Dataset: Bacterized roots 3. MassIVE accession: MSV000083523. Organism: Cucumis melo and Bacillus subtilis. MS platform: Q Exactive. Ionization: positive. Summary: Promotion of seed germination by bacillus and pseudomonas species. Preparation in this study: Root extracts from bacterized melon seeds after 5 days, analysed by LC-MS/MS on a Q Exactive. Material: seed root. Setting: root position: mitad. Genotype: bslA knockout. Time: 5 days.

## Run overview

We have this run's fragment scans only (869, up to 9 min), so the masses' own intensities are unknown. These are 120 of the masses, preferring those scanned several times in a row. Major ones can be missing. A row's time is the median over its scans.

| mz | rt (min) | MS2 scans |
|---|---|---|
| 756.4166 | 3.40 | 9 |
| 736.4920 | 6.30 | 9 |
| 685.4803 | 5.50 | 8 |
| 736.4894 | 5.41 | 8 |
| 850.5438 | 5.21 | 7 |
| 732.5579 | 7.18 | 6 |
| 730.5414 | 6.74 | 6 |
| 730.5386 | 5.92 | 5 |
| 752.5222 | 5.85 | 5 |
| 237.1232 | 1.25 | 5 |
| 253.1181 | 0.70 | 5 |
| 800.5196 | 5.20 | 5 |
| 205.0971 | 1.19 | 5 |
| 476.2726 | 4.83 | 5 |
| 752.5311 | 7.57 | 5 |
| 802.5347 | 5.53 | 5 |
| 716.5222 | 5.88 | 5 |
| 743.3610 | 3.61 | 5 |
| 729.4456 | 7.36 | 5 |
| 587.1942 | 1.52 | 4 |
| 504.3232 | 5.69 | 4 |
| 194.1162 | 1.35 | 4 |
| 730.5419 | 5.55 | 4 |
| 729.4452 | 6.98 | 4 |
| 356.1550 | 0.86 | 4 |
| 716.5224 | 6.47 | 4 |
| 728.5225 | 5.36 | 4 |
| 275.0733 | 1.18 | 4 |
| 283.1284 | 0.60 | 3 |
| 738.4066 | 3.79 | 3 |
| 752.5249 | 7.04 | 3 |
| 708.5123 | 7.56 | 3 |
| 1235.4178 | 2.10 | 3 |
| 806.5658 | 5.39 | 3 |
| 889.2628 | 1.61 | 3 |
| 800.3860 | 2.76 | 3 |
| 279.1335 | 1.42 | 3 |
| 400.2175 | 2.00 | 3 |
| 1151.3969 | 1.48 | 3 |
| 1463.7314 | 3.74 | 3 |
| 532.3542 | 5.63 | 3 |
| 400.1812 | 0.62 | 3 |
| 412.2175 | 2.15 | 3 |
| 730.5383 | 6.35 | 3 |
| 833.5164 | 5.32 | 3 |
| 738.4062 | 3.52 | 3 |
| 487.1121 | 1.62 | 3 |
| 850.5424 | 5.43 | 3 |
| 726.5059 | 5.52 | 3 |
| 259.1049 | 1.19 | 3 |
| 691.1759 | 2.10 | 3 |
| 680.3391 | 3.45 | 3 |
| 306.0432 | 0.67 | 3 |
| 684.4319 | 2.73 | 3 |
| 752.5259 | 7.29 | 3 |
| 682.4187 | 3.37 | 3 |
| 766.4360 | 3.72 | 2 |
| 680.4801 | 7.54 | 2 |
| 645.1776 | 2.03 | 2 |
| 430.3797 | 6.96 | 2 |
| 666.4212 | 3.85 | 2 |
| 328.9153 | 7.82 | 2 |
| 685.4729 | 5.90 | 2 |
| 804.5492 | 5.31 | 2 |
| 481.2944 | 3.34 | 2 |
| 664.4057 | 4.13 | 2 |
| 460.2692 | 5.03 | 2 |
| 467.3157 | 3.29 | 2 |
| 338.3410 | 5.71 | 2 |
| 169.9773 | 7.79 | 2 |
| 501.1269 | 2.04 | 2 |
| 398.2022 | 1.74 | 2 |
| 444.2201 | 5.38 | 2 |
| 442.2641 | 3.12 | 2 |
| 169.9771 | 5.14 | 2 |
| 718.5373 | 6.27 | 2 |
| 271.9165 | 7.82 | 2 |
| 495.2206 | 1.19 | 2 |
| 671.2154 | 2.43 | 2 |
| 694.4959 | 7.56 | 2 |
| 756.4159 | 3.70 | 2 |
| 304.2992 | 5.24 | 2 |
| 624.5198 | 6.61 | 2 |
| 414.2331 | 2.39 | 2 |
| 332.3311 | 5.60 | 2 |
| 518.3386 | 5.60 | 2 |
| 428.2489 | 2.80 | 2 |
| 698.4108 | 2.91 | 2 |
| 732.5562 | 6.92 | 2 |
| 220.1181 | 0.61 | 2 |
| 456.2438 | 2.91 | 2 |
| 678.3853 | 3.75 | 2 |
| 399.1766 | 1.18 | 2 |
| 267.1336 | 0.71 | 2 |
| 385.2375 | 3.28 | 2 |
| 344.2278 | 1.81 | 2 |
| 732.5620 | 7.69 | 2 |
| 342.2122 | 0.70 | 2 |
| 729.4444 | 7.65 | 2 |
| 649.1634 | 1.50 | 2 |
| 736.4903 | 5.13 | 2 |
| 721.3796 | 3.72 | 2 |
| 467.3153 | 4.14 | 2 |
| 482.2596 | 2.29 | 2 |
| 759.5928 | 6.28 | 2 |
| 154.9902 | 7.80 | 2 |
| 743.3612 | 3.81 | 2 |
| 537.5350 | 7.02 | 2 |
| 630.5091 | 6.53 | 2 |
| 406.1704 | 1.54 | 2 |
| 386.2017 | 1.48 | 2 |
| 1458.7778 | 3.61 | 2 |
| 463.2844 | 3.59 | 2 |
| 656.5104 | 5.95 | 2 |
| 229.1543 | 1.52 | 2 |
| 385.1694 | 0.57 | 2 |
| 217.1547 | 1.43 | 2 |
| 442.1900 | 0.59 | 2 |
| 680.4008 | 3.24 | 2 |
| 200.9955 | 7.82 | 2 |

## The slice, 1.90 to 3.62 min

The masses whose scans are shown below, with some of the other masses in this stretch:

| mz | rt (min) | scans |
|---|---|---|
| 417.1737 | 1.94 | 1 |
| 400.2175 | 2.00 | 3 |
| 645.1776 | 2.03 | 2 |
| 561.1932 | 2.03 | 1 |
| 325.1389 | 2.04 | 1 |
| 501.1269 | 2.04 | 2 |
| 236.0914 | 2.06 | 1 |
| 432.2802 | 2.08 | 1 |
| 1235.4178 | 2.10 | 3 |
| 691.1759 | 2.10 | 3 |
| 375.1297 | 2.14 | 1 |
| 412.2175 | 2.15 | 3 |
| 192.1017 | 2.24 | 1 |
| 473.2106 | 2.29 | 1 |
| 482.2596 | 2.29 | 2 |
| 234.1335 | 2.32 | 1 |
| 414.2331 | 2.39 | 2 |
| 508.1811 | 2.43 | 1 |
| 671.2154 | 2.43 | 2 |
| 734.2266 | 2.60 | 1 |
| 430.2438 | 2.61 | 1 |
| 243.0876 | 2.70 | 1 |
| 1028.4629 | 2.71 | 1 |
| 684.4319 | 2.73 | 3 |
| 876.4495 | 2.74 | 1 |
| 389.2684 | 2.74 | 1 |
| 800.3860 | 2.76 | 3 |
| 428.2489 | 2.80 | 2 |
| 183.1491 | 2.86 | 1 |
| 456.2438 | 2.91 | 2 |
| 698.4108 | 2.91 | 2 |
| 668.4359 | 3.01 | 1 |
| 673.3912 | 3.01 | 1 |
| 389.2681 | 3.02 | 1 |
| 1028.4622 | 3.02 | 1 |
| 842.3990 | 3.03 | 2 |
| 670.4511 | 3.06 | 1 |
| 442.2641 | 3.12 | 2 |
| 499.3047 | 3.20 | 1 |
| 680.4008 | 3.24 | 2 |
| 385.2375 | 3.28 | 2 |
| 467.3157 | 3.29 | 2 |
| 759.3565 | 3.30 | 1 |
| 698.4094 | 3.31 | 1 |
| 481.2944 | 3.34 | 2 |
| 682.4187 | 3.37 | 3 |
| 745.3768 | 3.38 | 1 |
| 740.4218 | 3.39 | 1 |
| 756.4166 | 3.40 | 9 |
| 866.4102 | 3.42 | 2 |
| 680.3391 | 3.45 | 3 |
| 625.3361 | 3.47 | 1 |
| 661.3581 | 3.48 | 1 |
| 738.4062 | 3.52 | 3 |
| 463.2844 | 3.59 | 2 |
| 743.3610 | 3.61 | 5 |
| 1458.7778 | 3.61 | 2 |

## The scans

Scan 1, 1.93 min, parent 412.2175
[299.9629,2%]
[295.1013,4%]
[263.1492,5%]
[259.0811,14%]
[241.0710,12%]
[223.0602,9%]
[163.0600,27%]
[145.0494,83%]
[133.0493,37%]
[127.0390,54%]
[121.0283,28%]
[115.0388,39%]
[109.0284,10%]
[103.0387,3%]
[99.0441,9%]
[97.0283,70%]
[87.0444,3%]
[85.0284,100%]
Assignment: Tentatively 3-Hexenylvicianoside, CCC=CCCOC1OC(COC2OCC(O)C(O)C2O)C(O)C(O)C1O or a related isomer (C17H30O10, [M+NH4]+).
Annotated peaks:
  85.0284 = C4H5O2+
  97.0283 = C5H5O2+
  99.0441 = C5H7O2+
  109.0284 = C6H5O2+
  115.0388 = C5H7O3+
  121.0283 = C7H5O2+
  127.0390 = C6H7O3+
  133.0493 = C5H9O4+
  145.0494 = C6H9O4+
  163.0600 = C6H11O5+
  223.0602 = C11H11O5+
  263.1492 = C12H23O6+

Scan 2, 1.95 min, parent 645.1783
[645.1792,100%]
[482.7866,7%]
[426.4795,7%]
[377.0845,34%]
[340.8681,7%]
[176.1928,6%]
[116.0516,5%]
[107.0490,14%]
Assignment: C29H34NaO15+; most likely C29H34O15 as [M+Na]+. No structure assigned.
Annotated peaks:
  107.0490 = C7H7O+
  377.0845 = C16H18NaO9+
  645.1792 = precursor

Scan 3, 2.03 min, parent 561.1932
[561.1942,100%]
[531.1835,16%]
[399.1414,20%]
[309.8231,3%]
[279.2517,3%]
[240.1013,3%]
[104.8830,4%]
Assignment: Tentative composition C26H34NaO12+.
Annotated peaks:
  399.1414 = C20H24NaO7+
  531.1835 = C25H32NaO11+ loss of CH2O
  561.1942 = precursor

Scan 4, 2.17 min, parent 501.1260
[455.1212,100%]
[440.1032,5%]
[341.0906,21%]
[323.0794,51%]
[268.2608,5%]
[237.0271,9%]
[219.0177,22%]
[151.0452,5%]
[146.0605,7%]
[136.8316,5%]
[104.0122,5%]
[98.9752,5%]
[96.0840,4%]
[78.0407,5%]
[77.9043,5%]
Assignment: Precursor loses CH2O2 to 455.1212. Candidate ion formulas, none certain: C23H25N4O5S2+, score 0.11.

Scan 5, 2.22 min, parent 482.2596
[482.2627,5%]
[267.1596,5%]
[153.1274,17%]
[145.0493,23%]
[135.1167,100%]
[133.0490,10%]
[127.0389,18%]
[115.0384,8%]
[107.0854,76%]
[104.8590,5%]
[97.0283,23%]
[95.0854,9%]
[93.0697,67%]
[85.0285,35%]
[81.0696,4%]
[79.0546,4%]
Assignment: C21H40NO11+; most likely C21H36O11 as [M+NH4]+. No structure assigned. Class: Prenol lipids.
Annotated peaks:
  79.0546 = C6H7+
  81.0696 = C6H9+
  85.0285 = C4H5O2+
  93.0697 = C7H9+
  95.0854 = C7H11+
  97.0283 = C5H5O2+
  107.0854 = C8H11+
  115.0384 = C5H7O3+
  127.0389 = C6H7O3+
  133.0490 = C5H9O4+
  135.1167 = C10H15+
  145.0493 = C6H9O4+
  153.1274 = C10H17O+
  482.2627 = precursor

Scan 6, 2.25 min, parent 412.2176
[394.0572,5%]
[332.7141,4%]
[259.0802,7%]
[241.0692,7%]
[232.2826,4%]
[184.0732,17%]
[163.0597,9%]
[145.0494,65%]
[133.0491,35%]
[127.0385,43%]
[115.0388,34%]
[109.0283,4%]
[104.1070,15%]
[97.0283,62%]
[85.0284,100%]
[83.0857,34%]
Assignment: [M+NH4]+ of C17H30O10; probably 3-Hexenylvicianoside, CCC=CCCOC1OC(COC2OCC(O)C(O)C2O)C(O)C(O)C1O or a near isomer. Class: Fatty Acyls.
Annotated peaks:
  83.0857 = C6H11+
  85.0284 = C4H5O2+
  97.0283 = C5H5O2+
  109.0283 = C6H5O2+
  115.0388 = C5H7O3+
  127.0385 = C6H7O3+
  133.0491 = C5H9O4+
  145.0494 = C6H9O4+
  163.0597 = C6H11O5+
Candidates for C17H30O10 [M+NH4]+, with the chance of each:
  3-Hexenylvicianoside, CCC=CCCOC1OC(COC2OCC(O)C(O)C2O)C(O)C(O)C1O (0.40)
  CCC=CCCOC1OC(COC2OC(CO)C(O)C2O)C(O)C(O)C1O (0.09)
  CCC=CCCOC1OC(COC2OCC(O)(CO)C2O)C(O)C(O)C1O (0.04)
  none of these (0.47)

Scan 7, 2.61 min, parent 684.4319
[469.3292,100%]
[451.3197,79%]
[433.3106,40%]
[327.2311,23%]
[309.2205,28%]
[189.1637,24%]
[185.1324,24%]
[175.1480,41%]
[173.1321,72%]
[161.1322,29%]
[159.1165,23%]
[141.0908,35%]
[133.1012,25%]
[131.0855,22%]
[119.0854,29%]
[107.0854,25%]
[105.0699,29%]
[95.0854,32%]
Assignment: C36H62NO11+; most likely C36H58O11 as [M+NH4]+. No structure assigned.
Annotated peaks:
  95.0854 = C7H11+
  105.0699 = C8H9+
  107.0854 = C8H11+
  119.0854 = C9H11+
  131.0855 = C10H11+
  133.1012 = C10H13+
  141.0908 = C8H13O2+
  159.1165 = C12H15+
  161.1322 = C12H17+
  173.1321 = C13H17+
  175.1480 = C13H19+
  185.1324 = C14H17+
  189.1637 = C14H21+
  309.2205 = C22H29O+
  327.2311 = C22H31O2+

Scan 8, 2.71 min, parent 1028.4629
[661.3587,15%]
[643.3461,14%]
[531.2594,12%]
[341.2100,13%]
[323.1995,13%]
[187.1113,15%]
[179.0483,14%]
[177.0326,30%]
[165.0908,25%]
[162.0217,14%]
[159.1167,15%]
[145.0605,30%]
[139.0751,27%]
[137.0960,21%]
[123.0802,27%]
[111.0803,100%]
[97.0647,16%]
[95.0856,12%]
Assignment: Low-mass fragments fit 159.1167 C12H15+, 145.0605 C5H9N2O3+, 137.0960 C9H13O+, 123.0802 C8H11O+, 111.0803 C7H11O+, 97.0647 C6H9O+, 95.0856 C7H11+.

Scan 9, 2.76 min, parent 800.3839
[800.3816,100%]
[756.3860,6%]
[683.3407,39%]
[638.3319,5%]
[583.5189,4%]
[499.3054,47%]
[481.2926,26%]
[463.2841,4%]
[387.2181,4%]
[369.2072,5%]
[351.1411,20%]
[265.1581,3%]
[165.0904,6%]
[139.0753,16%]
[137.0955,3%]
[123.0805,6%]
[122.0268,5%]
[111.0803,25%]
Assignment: Tentative composition C40H59NNaO14+. Another ion of the same compound would help confirm this.
Annotated peaks:
  111.0803 = C7H11O+
  123.0805 = C8H11O+
  137.0955 = C9H13O+
  139.0753 = C8H11O2+
  165.0904 = C10H13O2+
  265.1581 = C19H21O+
  351.1411 = C16H24NaO7+
  463.2841 = C30H39O4+
  499.3054 = C30H43O6+
  638.3319 = C36H48NO9+
  800.3816 = precursor

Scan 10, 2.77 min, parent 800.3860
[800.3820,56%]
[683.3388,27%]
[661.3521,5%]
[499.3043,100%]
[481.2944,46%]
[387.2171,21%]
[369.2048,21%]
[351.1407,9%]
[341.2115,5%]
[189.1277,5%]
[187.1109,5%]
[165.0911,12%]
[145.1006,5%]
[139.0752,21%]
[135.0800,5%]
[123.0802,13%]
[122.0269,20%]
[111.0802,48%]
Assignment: Low-mass fragments fit 165.0911 C10H13O2+, 145.1006 C11H13+, 135.0800 C9H11O+, 123.0802 C8H11O+, 111.0802 C7H11O+.

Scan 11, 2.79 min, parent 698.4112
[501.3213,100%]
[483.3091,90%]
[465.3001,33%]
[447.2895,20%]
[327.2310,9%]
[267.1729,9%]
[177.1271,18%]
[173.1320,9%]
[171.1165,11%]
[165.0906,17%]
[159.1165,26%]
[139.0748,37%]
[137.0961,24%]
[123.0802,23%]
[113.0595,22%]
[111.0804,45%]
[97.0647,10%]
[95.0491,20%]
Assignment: Tentatively CC(C)(O)C=CC(=O)C(C)(O)C1C(O)CC2(C)C3CC=C4C(CC(OC5OC(CO)C(O)C(O)C5O)C(O)C4(C)C)C3(C)C(=O)CC12C or a related isomer (C36H56O12, [M+NH4]+). Class: Steroids and steroid derivatives.
Annotated peaks:
  95.0491 = C6H7O+
  97.0647 = C6H9O+
  111.0804 = C7H11O+
  113.0595 = C6H9O2+
  123.0802 = C8H11O+
  137.0961 = C9H13O+
  139.0748 = C8H11O2+
  159.1165 = C12H15+
  165.0906 = C10H13O2+
  171.1165 = C13H15+
  173.1320 = C13H17+
  177.1271 = C12H17O+
  327.2310 = C22H31O2+
  501.3213 = C30H45O6+

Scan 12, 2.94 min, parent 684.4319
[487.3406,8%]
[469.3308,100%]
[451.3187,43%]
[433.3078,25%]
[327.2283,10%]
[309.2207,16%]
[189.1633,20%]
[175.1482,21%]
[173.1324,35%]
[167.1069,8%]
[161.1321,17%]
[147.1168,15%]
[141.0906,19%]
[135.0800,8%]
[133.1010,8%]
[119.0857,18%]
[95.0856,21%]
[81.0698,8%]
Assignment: C36H62NO11+; most likely C36H58O11 as [M+NH4]+. No structure assigned.
Annotated peaks:
  81.0698 = C6H9+
  95.0856 = C7H11+
  119.0857 = C9H11+
  133.1010 = C10H13+
  135.0800 = C9H11O+
  141.0906 = C8H13O2+
  147.1168 = C11H15+
  161.1321 = C12H17+
  167.1069 = C10H15O2+
  173.1324 = C13H17+
  175.1482 = C13H19+
  189.1633 = C14H21+
  309.2207 = C22H29O+
  487.3406 = C30H47O5+

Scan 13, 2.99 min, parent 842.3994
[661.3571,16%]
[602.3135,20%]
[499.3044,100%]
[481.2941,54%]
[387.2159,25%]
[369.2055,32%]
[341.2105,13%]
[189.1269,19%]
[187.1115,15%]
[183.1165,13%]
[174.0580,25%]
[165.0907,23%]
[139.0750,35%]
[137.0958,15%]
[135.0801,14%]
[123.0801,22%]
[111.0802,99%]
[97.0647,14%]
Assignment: Tentative composition C41H64NO15S+.
Annotated peaks:
  97.0647 = C6H9O+
  111.0802 = C7H11O+
  123.0801 = C8H11O+
  135.0801 = C9H11O+
  137.0958 = C9H13O+
  139.0750 = C8H11O2+
  165.0907 = C10H13O2+
  174.0580 = C7H12NO2S+
  183.1165 = C14H15+
  187.1115 = C13H15O+
  189.1269 = C13H17O+
  341.2105 = C22H29O3+
  369.2055 = C23H29O4+
  387.2159 = C23H31O5+
  481.2941 = C30H41O5+
  499.3044 = C30H43O6+
  602.3135 = C33H48NO7S+

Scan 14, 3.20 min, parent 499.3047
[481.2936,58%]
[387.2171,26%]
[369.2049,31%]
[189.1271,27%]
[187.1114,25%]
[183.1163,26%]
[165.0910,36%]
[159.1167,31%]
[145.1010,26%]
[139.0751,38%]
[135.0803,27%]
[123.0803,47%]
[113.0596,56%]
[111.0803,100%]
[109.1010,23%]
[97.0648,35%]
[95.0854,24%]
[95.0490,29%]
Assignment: The ion is C30H43O6+. Class: Steroids and steroid derivatives.
Annotated peaks:
  95.0490 = C6H7O+
  95.0854 = C7H11+
  97.0648 = C6H9O+
  109.1010 = C8H13+
  111.0803 = C7H11O+
  113.0596 = C6H9O2+
  123.0803 = C8H11O+
  135.0803 = C9H11O+
  139.0751 = C8H11O2+
  145.1010 = C11H13+
  159.1167 = C12H15+
  165.0910 = C10H13O2+
  183.1163 = C14H15+
  187.1114 = C13H15O+
  189.1271 = C13H17O+
  369.2049 = C23H29O4+
  387.2171 = C23H31O5+
  481.2936 = C30H41O5+ loss of H2O

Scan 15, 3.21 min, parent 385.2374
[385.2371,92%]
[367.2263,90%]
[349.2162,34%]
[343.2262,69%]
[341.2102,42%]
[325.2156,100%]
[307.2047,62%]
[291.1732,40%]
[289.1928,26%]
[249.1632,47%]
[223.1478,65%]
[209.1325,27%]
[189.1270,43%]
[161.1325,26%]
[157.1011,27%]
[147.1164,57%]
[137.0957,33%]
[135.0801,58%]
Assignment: The ion is C24H33O4+. Class: Steroids and steroid derivatives. Possibly formed in the source.
Annotated peaks:
  135.0801 = C9H11O+
  137.0957 = C9H13O+
  147.1164 = C11H15+
  157.1011 = C12H13+
  161.1325 = C12H17+
  189.1270 = C13H17O+
  209.1325 = C16H17+
  223.1478 = C17H19+
  249.1632 = C19H21+
  291.1732 = C21H23O+
  307.2047 = C22H27O+ loss of C2H6O3
  325.2156 = C22H29O2+ loss of C2H4O2
  341.2102 = C22H29O3+ loss of C2H4O
  343.2262 = C22H31O3+ loss of C2H2O
  349.2162 = C24H29O2+ loss of 2 H2O
  367.2263 = C24H31O3+ loss of H2O
  385.2371 = precursor

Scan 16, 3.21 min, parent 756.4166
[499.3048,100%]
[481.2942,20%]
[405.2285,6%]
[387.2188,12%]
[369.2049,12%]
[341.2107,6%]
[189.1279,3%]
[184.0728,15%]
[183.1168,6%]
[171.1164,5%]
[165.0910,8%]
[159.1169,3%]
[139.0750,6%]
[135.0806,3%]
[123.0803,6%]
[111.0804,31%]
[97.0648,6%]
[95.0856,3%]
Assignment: C38H62NO14+; most likely C38H58O14 as [M+NH4]+. No structure assigned. Class: Steroids and steroid derivatives.
Annotated peaks:
  97.0648 = C6H9O+
  111.0804 = C7H11O+
  123.0803 = C8H11O+
  139.0750 = C8H11O2+
  165.0910 = C10H13O2+
  171.1164 = C13H15+
  183.1168 = C14H15+
  341.2107 = C22H29O3+
  369.2049 = C23H29O4+
  387.2188 = C26H29NO2+•
  499.3048 = C30H43O6+
Candidates for C38H58O14 [M+NH4]+, with the chance of each:
  CC(=O)OC(C)(C)C=CC(=O)C(C)(O)C1C(O)CC2(C)C3C(O)C=C4C(CC(OC5OC(CO)C(O)C(O)C5O)C(O)C4(C)C)C3(C)C(=O)CC12C (in silico) (0.10)
  none of these (0.90)

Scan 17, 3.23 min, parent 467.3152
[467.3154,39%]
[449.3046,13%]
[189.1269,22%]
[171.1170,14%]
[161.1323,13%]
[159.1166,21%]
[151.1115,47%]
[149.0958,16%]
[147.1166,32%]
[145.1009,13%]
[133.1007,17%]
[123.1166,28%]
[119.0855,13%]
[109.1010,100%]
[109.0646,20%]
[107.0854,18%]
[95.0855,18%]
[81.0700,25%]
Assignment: The ion is C30H43O4+. Possibly formed in the source.
Annotated peaks:
  81.0700 = C6H9+
  95.0855 = C7H11+
  107.0854 = C8H11+
  109.0646 = C7H9O+
  109.1010 = C8H13+
  119.0855 = C9H11+
  123.1166 = C9H15+
  133.1007 = C10H13+
  145.1009 = C11H13+
  147.1166 = C11H15+
  149.0958 = C10H13O+
  151.1115 = C10H15O+
  159.1166 = C12H15+
  161.1323 = C12H17+
  171.1170 = C13H15+
  189.1269 = C13H17O+
  449.3046 = C30H41O3+ loss of H2O
  467.3154 = precursor

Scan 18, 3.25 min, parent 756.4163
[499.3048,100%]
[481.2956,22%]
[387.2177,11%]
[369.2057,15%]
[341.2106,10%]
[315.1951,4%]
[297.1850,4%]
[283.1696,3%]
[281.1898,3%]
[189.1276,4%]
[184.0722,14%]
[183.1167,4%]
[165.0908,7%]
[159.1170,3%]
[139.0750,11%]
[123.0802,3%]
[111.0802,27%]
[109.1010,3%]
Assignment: C38H62NO14+; most likely C38H58O14 as [M+NH4]+. No structure assigned. Class: Steroids and steroid derivatives.
Annotated peaks:
  111.0802 = C7H11O+
  139.0750 = C8H11O2+
  165.0908 = C10H13O2+
  189.1276 = C13H17O+
  341.2106 = C22H29O3+
  369.2057 = C23H29O4+
  387.2177 = C26H29NO2+•
  499.3048 = C30H43O6+
Candidates for C38H58O14 [M+NH4]+, with the chance of each:
  CC(=O)OC(C)(C)C=CC(=O)C(C)(O)C1C(O)CC2(C)C3C(O)C=C4C(CC(OC5OC(CO)C(O)C(O)C5O)C(O)C4(C)C)C3(C)C(=O)CC12C (in silico) (0.10)
  none of these (0.90)

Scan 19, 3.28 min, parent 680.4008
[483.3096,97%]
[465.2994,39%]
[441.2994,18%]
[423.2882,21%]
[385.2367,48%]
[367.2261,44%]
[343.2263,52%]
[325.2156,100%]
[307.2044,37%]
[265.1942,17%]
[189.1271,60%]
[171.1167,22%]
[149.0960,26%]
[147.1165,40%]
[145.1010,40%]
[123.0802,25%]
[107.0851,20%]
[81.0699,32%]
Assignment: C36H58NO11+; most likely C36H54O11 as [M+NH4]+. No structure assigned. Class: Steroids and steroid derivatives.
Annotated peaks:
  81.0699 = C6H9+
  107.0851 = C8H11+
  123.0802 = C8H11O+
  145.1010 = C11H13+
  147.1165 = C11H15+
  149.0960 = C10H13O+
  171.1167 = C13H15+
  189.1271 = C13H17O+
  265.1942 = C20H25+
  307.2044 = C22H27O+
  325.2156 = C22H29O2+
  343.2263 = C22H31O3+
  367.2261 = C24H31O3+
  385.2367 = C24H33O4+
  423.2882 = C28H39O3+
  441.2994 = C28H41O4+
  483.3096 = C30H43O5+

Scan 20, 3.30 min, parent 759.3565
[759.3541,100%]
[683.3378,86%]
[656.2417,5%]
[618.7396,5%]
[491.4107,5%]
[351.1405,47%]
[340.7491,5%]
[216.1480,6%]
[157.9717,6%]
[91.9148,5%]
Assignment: C38H56NaO14+; most likely C38H56O14 as [M+Na]+. No structure assigned. Class: Steroids and steroid derivatives.
Annotated peaks:
  351.1405 = C16H24NaO7+
  683.3378 = C36H52NaO11+ loss of C2H4O3
  759.3541 = precursor
Candidates for C38H56O14 [M+Na]+, with the chance of each:
  CC(=O)OC(C)(C)C=CC(=O)C(C)(O)C1C(O)CC2(C)C3CC=C4C(CC(OC5OC(CO)C(O)C(O)C5O)C(=O)C4(C)C)C3(CO)C(=O)CC12C (0.11)
  CC(C)(C=CC(=O)C(C)(O)C1C(O)CC2(C)C3CC=C4C(CC(OC5OC(CO)C(O)C(O)C5O)C(=O)C4(C)C)C3(C)C(=O)CC12C)OC(=O)CO (in silico) (0.11)
  none of these (0.78)

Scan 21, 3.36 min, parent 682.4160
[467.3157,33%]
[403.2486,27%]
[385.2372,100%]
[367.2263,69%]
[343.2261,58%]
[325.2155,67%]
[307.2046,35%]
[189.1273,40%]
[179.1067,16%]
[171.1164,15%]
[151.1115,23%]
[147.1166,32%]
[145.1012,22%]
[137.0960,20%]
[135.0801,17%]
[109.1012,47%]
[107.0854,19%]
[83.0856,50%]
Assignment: C36H60NO11+; most likely C36H56O11 as [M+NH4]+. No structure assigned. Class: Steroids and steroid derivatives.
Annotated peaks:
  83.0856 = C6H11+
  107.0854 = C8H11+
  109.1012 = C8H13+
  135.0801 = C9H11O+
  137.0960 = C9H13O+
  145.1012 = C11H13+
  147.1166 = C11H15+
  151.1115 = C10H15O+
  171.1164 = C13H15+
  179.1067 = C11H15O2+
  189.1273 = C13H17O+
  307.2046 = C22H27O+
  325.2155 = C22H29O2+
  343.2261 = C22H31O3+
  367.2263 = C24H31O3+
  385.2372 = C24H33O4+
  403.2486 = C24H35O5+

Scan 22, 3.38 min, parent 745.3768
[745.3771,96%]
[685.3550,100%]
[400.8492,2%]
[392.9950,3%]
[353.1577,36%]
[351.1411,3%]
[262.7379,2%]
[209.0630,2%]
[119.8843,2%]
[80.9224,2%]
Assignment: Tentatively CC(=O)OC(C)(C)C=CC(=O)C(C)(O)C1C(O)CC2(C)C3CC=C4C(CC(OC5OC(CO)C(O)C(O)C5O)C(O)C4(C)C)C3(C)C(=O)CC12C or a related isomer (C38H58O13, [M+Na]+). Class: Steroids and steroid derivatives.
Annotated peaks:
  353.1577 = C16H26NaO7+
  685.3550 = C36H54NaO11+ loss of C2H4O2
  745.3771 = precursor
Candidates for C38H58O13 [M+Na]+, with the chance of each:
  CC(=O)OC(C)(C)C=CC(=O)C(C)(O)C1C(O)CC2(C)C3CC=C4C(CC(OC5OC(CO)C(O)C(O)C5O)C(O)C4(C)C)C3(C)C(=O)CC12C (0.37)
  CC(=O)OC(C)(C)C=CC(=O)C(C)(O)C1C(O)CC2(C)C3CC=C4C(CC(O)C(OC5OC(CO)C(O)C(O)C5O)C4(C)C)C3(C)C(=O)CC12C (in silico) (0.04)
  none of these (0.59)

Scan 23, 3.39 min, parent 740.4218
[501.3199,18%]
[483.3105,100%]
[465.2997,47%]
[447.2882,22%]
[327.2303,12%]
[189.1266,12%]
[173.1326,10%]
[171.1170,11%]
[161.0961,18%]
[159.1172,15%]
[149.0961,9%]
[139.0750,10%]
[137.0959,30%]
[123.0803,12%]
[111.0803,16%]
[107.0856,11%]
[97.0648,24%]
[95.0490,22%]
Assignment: Comes out with scan 22, and together they fit one molecule, C38H58O13, as [M+Na]+ there and [M+NH4]+ here. That would make the ion C38H62NO13+.
Annotated peaks:
  95.0490 = C6H7O+
  97.0648 = C6H9O+
  107.0856 = C8H11+
  111.0803 = C7H11O+
  123.0803 = C8H11O+
  137.0959 = C9H13O+
  139.0750 = C8H11O2+
  149.0961 = C10H13O+
  159.1172 = C12H15+
  161.0961 = C11H13O+
  171.1170 = C13H15+
  173.1326 = C13H17+
  189.1266 = C13H17O+
  327.2303 = C22H31O2+
  483.3105 = C30H43O5+
  501.3199 = C30H45O6+
Candidates for C38H58O13 [M+NH4]+, with the chance of each:
  CC(=O)OC(C)(C)C=CC(=O)C(C)(O)C1C(O)CC2(C)C3CC=C4C(CC(OC5OC(CO)C(O)C(O)C5O)C(O)C4(C)C)C3(C)C(=O)CC12C (0.20)
  none of these (0.80)

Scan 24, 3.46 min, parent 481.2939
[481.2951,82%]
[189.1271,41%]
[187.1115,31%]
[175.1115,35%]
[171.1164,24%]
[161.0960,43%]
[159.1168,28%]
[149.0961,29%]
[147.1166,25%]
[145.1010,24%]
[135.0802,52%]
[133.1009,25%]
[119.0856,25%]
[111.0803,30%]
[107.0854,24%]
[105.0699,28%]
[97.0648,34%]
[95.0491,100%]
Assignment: The ion is C30H41O5+. Class: Steroids and steroid derivatives.
Annotated peaks:
  95.0491 = C6H7O+
  97.0648 = C6H9O+
  105.0699 = C8H9+
  107.0854 = C8H11+
  111.0803 = C7H11O+
  119.0856 = C9H11+
  133.1009 = C10H13+
  135.0802 = C9H11O+
  145.1010 = C11H13+
  147.1166 = C11H15+
  149.0961 = C10H13O+
  159.1168 = C12H15+
  161.0960 = C11H13O+
  171.1164 = C13H15+
  175.1115 = C12H15O+
  187.1115 = C13H15O+
  189.1271 = C13H17O+
  481.2951 = precursor

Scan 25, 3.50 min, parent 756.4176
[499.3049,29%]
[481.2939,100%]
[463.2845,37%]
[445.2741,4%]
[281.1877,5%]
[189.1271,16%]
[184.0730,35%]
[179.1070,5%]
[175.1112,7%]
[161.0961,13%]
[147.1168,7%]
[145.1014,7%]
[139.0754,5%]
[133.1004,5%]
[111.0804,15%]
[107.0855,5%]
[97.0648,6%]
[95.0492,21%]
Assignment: Level 4: C38H62NO14+.
Annotated peaks:
  95.0492 = C6H7O+
  97.0648 = C6H9O+
  107.0855 = C8H11+
  111.0804 = C7H11O+
  133.1004 = C10H13+
  139.0754 = C8H11O2+
  145.1014 = C11H13+
  147.1168 = C11H15+
  161.0961 = C11H13O+
  175.1112 = C12H15O+
  179.1070 = C11H15O2+
  189.1271 = C13H17O+
  499.3049 = C30H43O6+

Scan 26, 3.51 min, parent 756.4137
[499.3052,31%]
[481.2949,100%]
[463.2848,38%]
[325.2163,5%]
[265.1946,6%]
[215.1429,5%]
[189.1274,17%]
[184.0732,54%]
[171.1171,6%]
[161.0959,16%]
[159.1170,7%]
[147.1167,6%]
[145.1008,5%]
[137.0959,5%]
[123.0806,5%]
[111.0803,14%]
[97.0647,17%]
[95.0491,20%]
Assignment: Formula only (level 4): ion C38H62NO14+; adduct uncertain.
Annotated peaks:
  95.0491 = C6H7O+
  97.0647 = C6H9O+
  111.0803 = C7H11O+
  123.0806 = C8H11O+
  137.0959 = C9H13O+
  145.1008 = C11H13+
  147.1167 = C11H15+
  159.1170 = C12H15+
  161.0959 = C11H13O+
  171.1171 = C13H15+
  189.1274 = C13H17O+
  215.1429 = C15H19O+
  265.1946 = C20H25+
  325.2163 = C22H29O2+
  499.3052 = C30H43O6+

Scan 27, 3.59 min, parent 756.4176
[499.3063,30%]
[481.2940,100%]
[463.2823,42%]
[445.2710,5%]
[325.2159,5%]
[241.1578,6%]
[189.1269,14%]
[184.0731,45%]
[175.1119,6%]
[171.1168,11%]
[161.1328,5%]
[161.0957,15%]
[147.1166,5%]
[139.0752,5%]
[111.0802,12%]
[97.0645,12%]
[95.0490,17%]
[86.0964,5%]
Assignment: Precursor ion composition C38H62NO14+; no structure assigned.
Annotated peaks:
  95.0490 = C6H7O+
  97.0645 = C6H9O+
  111.0802 = C7H11O+
  139.0752 = C8H11O2+
  147.1166 = C11H15+
  161.0957 = C11H13O+
  161.1328 = C12H17+
  171.1168 = C13H15+
  175.1119 = C12H15O+
  189.1269 = C13H17O+
  241.1578 = C17H21O+
  325.2159 = C22H29O2+
  499.3063 = C30H43O6+

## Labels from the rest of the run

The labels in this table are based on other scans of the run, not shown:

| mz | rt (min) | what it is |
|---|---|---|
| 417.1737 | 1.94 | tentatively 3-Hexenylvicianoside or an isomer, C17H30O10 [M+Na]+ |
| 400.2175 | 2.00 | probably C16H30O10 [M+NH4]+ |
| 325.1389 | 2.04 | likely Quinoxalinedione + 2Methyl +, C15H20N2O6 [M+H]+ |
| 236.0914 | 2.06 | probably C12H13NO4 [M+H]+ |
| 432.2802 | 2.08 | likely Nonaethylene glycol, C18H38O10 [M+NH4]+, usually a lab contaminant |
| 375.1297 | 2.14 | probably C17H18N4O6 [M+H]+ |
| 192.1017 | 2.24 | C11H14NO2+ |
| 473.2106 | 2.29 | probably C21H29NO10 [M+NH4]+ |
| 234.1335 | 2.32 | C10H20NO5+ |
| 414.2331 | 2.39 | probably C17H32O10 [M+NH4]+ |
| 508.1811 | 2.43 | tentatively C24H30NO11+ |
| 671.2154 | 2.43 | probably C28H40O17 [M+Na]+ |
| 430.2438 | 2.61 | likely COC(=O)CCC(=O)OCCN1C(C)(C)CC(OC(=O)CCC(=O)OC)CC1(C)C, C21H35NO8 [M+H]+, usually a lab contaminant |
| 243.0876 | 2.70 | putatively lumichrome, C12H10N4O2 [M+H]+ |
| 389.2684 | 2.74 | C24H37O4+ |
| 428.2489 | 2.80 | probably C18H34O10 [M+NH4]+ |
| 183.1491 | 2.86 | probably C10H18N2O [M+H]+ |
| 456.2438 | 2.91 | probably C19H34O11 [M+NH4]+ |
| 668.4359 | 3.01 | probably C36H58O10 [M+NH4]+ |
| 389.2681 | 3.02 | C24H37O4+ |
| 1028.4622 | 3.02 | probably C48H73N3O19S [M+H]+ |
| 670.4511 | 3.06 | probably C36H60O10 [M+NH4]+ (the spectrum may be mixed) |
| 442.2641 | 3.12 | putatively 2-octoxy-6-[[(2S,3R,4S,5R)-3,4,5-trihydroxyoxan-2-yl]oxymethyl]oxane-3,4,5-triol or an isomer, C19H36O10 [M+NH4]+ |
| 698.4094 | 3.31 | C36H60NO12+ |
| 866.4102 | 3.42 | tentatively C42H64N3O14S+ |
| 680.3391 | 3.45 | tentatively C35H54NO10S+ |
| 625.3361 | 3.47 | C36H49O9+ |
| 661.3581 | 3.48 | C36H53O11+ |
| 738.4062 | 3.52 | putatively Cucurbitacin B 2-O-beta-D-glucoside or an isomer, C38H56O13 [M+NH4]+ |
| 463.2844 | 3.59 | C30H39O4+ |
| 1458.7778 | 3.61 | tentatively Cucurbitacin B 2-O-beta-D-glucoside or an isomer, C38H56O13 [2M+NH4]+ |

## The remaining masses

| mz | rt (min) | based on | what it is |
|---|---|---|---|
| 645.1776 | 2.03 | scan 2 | probably C29H34O15 [M+Na]+ |
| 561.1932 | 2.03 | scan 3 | tentatively C26H34NaO12+ |
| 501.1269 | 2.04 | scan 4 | unassigned |
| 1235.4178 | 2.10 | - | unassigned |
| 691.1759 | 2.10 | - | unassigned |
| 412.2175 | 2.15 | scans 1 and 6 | likely 3-Hexenylvicianoside or an isomer, C17H30O10 [M+NH4]+ |
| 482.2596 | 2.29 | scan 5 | probably C21H36O11 [M+NH4]+ |
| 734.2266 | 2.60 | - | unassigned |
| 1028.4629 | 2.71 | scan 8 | unassigned |
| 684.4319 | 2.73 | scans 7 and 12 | probably C36H58O11 [M+NH4]+ |
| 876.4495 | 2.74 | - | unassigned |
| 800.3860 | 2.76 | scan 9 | tentatively C40H59NNaO14+ |
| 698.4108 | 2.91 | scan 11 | tentatively CC(C)(O)C=CC(=O)C(C)(O)C1C(O)CC2(C)C3CC=C4C(CC(OC5OC(CO)C(O)C(O)C5O)C(O)C4(C)C)C3(C)C(=O)CC12C or an isomer, C36H56O12 [M+NH4]+ |
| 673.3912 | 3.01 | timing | probably [M+Na]+ of the molecule that gives 668.4359 (C36H58O10) |
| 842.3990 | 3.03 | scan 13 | tentatively C41H64NO15S+ |
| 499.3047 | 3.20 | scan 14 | C30H43O6+ |
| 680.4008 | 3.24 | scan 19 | probably C36H54O11 [M+NH4]+ |
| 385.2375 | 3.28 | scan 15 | C24H33O4+ |
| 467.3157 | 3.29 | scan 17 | C30H43O4+ |
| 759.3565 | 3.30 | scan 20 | probably C38H56O14 [M+Na]+ |
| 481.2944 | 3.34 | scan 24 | C30H41O5+ |
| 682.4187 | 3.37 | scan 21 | probably C36H56O11 [M+NH4]+ |
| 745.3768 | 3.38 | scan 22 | tentatively CC(=O)OC(C)(C)C=CC(=O)C(C)(O)C1C(O)CC2(C)C3CC=C4C(CC(OC5OC(CO)C(O)C(O)C5O)C(O)C4(C)C)C3(C)C(=O)CC12C or an isomer, C38H58O13 [M+Na]+ |
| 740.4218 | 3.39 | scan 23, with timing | probably [M+NH4]+ of the molecule that gives 745.3768 (C38H58O13) |
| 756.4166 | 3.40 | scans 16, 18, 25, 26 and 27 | probably C38H58O14 [M+NH4]+ |
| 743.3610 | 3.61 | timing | probably [M+Na]+ of the molecule that gives 738.4062 (putatively Cucurbitacin B 2-O-beta-D-glucoside or an isomer) |

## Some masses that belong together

- At 3.01 min, 2 masses probably come from one molecule, C36H58O10: 668.4359 [M+NH4]+ and 673.3912 [M+Na]+.
- At 3.38 min, 2 masses probably come from one molecule, tentatively CC(=O)OC(C)(C)C=CC(=O)C(C)(O)C1C(O)CC2(C)C3CC=C4C(CC(OC5OC(CO)C(O)C(O)C5O)C(O)C4(C)C)C3(C)C(=O)CC12C or an isomer (C38H58O13): 745.3768 [M+Na]+ and 740.4218 [M+NH4]+.
- At 3.52 min, 2 masses probably come from one molecule, putatively Cucurbitacin B 2-O-beta-D-glucoside or an isomer (C38H56O13): 738.4062 [M+NH4]+ and 743.3610 [M+Na]+.